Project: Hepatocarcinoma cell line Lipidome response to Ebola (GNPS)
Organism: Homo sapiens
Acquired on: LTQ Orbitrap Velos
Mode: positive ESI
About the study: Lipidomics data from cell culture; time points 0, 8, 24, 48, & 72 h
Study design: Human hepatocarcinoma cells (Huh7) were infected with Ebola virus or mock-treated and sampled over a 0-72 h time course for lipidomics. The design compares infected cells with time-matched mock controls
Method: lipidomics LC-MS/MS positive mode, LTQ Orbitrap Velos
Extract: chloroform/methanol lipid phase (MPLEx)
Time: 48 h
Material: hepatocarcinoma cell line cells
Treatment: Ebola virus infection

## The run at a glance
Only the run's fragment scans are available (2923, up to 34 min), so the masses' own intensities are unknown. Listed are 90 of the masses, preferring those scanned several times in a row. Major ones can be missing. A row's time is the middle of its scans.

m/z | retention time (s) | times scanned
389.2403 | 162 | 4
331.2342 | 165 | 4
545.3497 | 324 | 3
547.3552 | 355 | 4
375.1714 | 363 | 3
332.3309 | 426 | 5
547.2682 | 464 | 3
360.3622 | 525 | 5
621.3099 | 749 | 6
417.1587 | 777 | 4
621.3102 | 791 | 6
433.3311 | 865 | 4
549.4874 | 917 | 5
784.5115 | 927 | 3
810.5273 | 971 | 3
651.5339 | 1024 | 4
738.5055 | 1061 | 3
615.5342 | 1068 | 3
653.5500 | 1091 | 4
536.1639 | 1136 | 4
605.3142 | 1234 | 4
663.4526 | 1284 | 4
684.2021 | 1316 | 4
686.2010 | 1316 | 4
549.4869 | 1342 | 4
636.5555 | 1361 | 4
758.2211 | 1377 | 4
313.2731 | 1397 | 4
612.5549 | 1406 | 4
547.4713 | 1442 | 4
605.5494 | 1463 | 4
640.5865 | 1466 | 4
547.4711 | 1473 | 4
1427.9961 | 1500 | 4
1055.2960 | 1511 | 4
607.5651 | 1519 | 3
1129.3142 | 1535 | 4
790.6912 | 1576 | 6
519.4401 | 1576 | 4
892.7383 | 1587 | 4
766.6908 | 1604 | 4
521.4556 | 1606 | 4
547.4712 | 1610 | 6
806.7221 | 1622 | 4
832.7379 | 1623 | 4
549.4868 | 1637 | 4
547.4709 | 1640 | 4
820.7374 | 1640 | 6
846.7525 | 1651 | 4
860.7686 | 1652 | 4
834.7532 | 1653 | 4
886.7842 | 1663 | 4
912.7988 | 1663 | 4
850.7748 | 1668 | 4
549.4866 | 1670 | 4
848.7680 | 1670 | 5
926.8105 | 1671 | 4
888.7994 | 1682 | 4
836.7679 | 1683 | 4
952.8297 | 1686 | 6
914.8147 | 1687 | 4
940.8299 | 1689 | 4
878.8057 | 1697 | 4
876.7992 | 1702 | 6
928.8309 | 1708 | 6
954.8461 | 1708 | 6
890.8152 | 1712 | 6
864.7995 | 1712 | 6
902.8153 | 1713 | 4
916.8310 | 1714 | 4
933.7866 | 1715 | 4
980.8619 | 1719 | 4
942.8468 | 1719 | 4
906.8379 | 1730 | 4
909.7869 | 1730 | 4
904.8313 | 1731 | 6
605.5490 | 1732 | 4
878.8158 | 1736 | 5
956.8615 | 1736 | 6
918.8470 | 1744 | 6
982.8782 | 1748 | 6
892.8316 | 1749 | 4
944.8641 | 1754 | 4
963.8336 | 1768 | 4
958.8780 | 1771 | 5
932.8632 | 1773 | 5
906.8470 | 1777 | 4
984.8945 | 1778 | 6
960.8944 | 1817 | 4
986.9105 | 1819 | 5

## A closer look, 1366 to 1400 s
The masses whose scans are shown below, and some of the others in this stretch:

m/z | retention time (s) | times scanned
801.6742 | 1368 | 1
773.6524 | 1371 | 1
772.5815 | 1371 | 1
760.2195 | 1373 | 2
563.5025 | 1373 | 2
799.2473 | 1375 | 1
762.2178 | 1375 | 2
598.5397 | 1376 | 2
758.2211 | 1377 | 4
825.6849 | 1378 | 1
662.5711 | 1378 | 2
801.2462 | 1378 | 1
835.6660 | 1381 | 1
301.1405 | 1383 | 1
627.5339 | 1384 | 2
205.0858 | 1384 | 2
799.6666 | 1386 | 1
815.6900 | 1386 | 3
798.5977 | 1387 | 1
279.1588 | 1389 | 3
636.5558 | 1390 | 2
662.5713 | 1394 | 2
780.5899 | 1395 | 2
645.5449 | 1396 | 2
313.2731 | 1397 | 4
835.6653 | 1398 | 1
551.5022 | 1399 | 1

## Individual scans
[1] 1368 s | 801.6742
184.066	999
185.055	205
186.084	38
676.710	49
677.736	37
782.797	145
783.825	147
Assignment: Tentative composition C46H92N2O6P+. What was isolated is the M+2 isotope of that ion. Confidence 0.65.

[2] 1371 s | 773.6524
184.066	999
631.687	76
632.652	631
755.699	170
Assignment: Tentative composition C44H90N2O6P+.

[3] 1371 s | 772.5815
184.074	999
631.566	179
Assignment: The ion is C43H83NO8P+. Confidence 1.00. Likely class: Glycerophospholipids.
Fragment ions:
184.074 = C5H15NO4P+
631.566 = C41H75O4+

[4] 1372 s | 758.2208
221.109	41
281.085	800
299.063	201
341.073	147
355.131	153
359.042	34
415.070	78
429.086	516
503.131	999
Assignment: Reads as siloxane background ion. This scan alone may not settle the call. Confidence 0.93.

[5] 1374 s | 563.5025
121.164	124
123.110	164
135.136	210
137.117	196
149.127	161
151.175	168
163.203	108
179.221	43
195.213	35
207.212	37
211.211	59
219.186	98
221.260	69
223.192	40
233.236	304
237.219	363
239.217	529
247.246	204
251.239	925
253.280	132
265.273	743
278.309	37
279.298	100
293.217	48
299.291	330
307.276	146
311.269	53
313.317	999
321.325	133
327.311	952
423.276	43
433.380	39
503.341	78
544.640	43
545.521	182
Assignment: The ion is C36H67O4+. This scan alone may not settle the call.

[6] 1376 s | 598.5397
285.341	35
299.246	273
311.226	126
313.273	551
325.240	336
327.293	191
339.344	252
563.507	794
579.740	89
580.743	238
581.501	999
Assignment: Tentative composition C36H72NO5+.

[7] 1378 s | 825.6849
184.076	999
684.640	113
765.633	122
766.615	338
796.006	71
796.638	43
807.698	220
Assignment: A weak lead: SM 43:3;O2, C48H93N2O6P, [M+H]+. This scan alone may not settle the call. Confidence 0.68.
Fragment ions:
184.076 = C12H10NO+
684.640 = C42H87NO3P+
766.615 = C45H85NO6P+ loss of C3H9N

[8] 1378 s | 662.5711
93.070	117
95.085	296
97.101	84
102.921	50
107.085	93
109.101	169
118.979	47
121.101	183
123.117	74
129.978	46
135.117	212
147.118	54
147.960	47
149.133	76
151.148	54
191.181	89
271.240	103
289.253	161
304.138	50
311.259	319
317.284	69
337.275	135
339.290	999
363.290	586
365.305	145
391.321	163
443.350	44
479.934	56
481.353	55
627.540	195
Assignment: [M+NH4]+ of DG 18:1_20:3, C41H72O5 (rule-based lipid annotation).
Fragment ions:
93.070 = C7H9+
95.085 = C7H11+
97.101 = C7H13+
107.085 = C8H11+
109.101 = C8H13+
121.101 = C9H13+
123.117 = C9H15+
129.978 = C3NO5+
135.117 = C10H15+
147.118 = C11H15+
149.133 = C11H17+
151.148 = C11H19+
289.253 = C20H33O+
311.259 = C19H35O3+
317.284 = C22H37O+
337.275 = C21H37O3+
339.290 = C21H39O3+
363.290 = C23H39O3+
365.305 = C23H41O3+
391.321 = C25H43O3+

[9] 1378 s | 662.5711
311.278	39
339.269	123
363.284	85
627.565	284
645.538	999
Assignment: Tentative composition C41H76NO5+.

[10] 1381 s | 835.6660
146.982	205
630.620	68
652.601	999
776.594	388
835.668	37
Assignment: [M+Na]+ of SM 42:2;O2, C47H93N2O6P. Confidence 0.94.
Fragment ions:
146.982 = C2H5NaO4P+
630.620 = C42H80NO2+
776.594 = C44H84NNaO6P+ loss of C3H9N
835.668 = C47H93N2NaO6P+ precursor

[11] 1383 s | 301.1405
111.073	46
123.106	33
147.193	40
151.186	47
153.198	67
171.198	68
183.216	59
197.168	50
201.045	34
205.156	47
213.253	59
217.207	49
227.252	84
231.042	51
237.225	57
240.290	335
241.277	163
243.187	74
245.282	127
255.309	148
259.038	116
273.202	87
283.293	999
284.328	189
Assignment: The ion is C16H22NaO4+. Another ion of the same compound would help confirm this. Some main peaks are unassigned, so the spectrum may be mixed.

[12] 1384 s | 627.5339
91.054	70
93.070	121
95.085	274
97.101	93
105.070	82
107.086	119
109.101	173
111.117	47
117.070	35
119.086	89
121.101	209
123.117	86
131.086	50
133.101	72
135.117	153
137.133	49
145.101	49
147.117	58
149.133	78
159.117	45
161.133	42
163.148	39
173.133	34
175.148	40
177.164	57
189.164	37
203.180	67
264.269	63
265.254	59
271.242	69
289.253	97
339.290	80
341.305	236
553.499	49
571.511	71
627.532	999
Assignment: Ion C41H71O4+, likely [M+H-H2O]+ of C41H72O5; structure open. Confidence 0.90. Likely class: Glycerolipids.
Fragment ions:
91.054 = C7H7+
93.070 = C7H9+
95.085 = C7H11+
97.101 = C7H13+
105.070 = C8H9+
107.086 = C8H11+
109.101 = C8H13+
111.117 = C8H15+
117.070 = C9H9+
119.086 = C9H11+
121.101 = C9H13+
123.117 = C9H15+
131.086 = C10H11+
133.101 = C10H13+
135.117 = C10H15+
137.133 = C10H17+
145.101 = C11H13+
147.117 = C11H15+
149.133 = C11H17+
159.117 = C12H15+
161.133 = C12H17+
163.148 = C12H19+
173.133 = C13H17+
175.148 = C13H19+
177.164 = C13H21+
189.164 = C14H21+
203.180 = C15H23+
265.254 = C18H33O+
271.242 = C20H31+
289.253 = C20H33O+
339.290 = C21H39O3+
341.305 = C21H41O3+
553.499 = C38H65O2+ loss of C3H6O2
571.511 = C38H67O3+ loss of C3H4O
627.532 = C41H71O4+ precursor

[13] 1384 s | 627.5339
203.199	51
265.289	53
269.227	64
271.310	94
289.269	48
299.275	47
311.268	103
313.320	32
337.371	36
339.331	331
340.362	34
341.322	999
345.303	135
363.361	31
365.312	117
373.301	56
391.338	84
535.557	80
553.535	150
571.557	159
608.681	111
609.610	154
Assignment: Tentative composition C41H71O4+.
Fragment ions:
265.289 = C19H37+
269.227 = C20H29+
299.275 = C22H35+
341.322 = C25H41+
553.535 = C39H69O+ loss of C2H2O3

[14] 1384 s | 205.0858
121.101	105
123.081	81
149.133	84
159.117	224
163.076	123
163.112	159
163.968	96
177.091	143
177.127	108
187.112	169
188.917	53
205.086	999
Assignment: The ion is C12H13O3+. This scan alone may not settle the call.

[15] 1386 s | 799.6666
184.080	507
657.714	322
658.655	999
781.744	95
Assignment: Likely the lipid PE-Cer 44:2;O2 (C46H91N2O6P, [M+H]+). Confidence 0.78.

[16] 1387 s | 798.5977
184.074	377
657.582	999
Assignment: The ion is C45H85NO8P+. Confidence 0.99. Likely class: Glycerophospholipids.
Fragment ions:
184.074 = C5H15NO4P+
657.582 = C43H77O4+

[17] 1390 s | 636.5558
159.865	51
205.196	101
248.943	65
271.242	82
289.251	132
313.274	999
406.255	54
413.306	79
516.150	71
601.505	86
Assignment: Ion C39H74NO5+, likely [M+NH4]+ of C39H70O5; structure open. Confidence 0.97. Likely class: Glycerolipids.
Fragment ions:
205.196 = C15H25+
271.242 = C20H31+
313.274 = C19H37O3+

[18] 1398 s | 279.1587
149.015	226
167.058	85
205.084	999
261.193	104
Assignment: The ion is C16H23O4+. This scan alone may not settle the call.

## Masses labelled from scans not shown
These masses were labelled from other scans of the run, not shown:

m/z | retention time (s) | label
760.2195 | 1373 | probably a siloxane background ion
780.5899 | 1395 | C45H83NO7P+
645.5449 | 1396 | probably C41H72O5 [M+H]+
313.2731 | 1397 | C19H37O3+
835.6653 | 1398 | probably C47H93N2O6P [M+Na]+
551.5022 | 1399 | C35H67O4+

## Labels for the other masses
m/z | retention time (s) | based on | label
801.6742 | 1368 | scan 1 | perhaps an isotope peak of C46H92N2O6P+
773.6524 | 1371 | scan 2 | tentatively C44H90N2O6P+
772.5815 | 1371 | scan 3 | C43H83NO8P+
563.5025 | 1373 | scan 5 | probably C36H67O4+
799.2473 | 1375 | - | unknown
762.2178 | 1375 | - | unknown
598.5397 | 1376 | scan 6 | tentatively C36H72NO5+
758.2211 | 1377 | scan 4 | probably a siloxane background ion
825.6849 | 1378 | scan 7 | tentatively SM 43:3;O2, C48H93N2O6P [M+H]+
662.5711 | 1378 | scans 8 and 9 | DG 18:1_20:3, C41H72O5 [M+NH4]+
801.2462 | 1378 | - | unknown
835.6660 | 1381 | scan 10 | SM 42:2;O2, C47H93N2O6P [M+Na]+
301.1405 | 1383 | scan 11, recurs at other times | probably C16H22NaO4+ (the spectrum may be mixed) (perhaps background, or a peak's tail)
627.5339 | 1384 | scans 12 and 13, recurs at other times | probably C41H72O5 [M+H-H2O]+ (perhaps background, or a peak's tail)
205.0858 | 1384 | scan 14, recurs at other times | probably C12H13O3+ (perhaps background, or a peak's tail)
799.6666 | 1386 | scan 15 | likely PE-Cer 44:2;O2, C46H91N2O6P [M+H]+
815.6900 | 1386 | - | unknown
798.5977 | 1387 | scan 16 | C45H85NO8P+
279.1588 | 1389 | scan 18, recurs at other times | probably C16H23O4+ (perhaps background, or a peak's tail)
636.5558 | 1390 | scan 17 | probably C39H70O5 [M+NH4]+
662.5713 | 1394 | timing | probably [M+NH4]+ of the molecule that gives 645.5449 (C41H72O5)

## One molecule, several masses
- At 1396 s, 2 masses probably come from one molecule, C41H72O5: 645.5449 [M+H]+ and 662.5713 [M+NH4]+.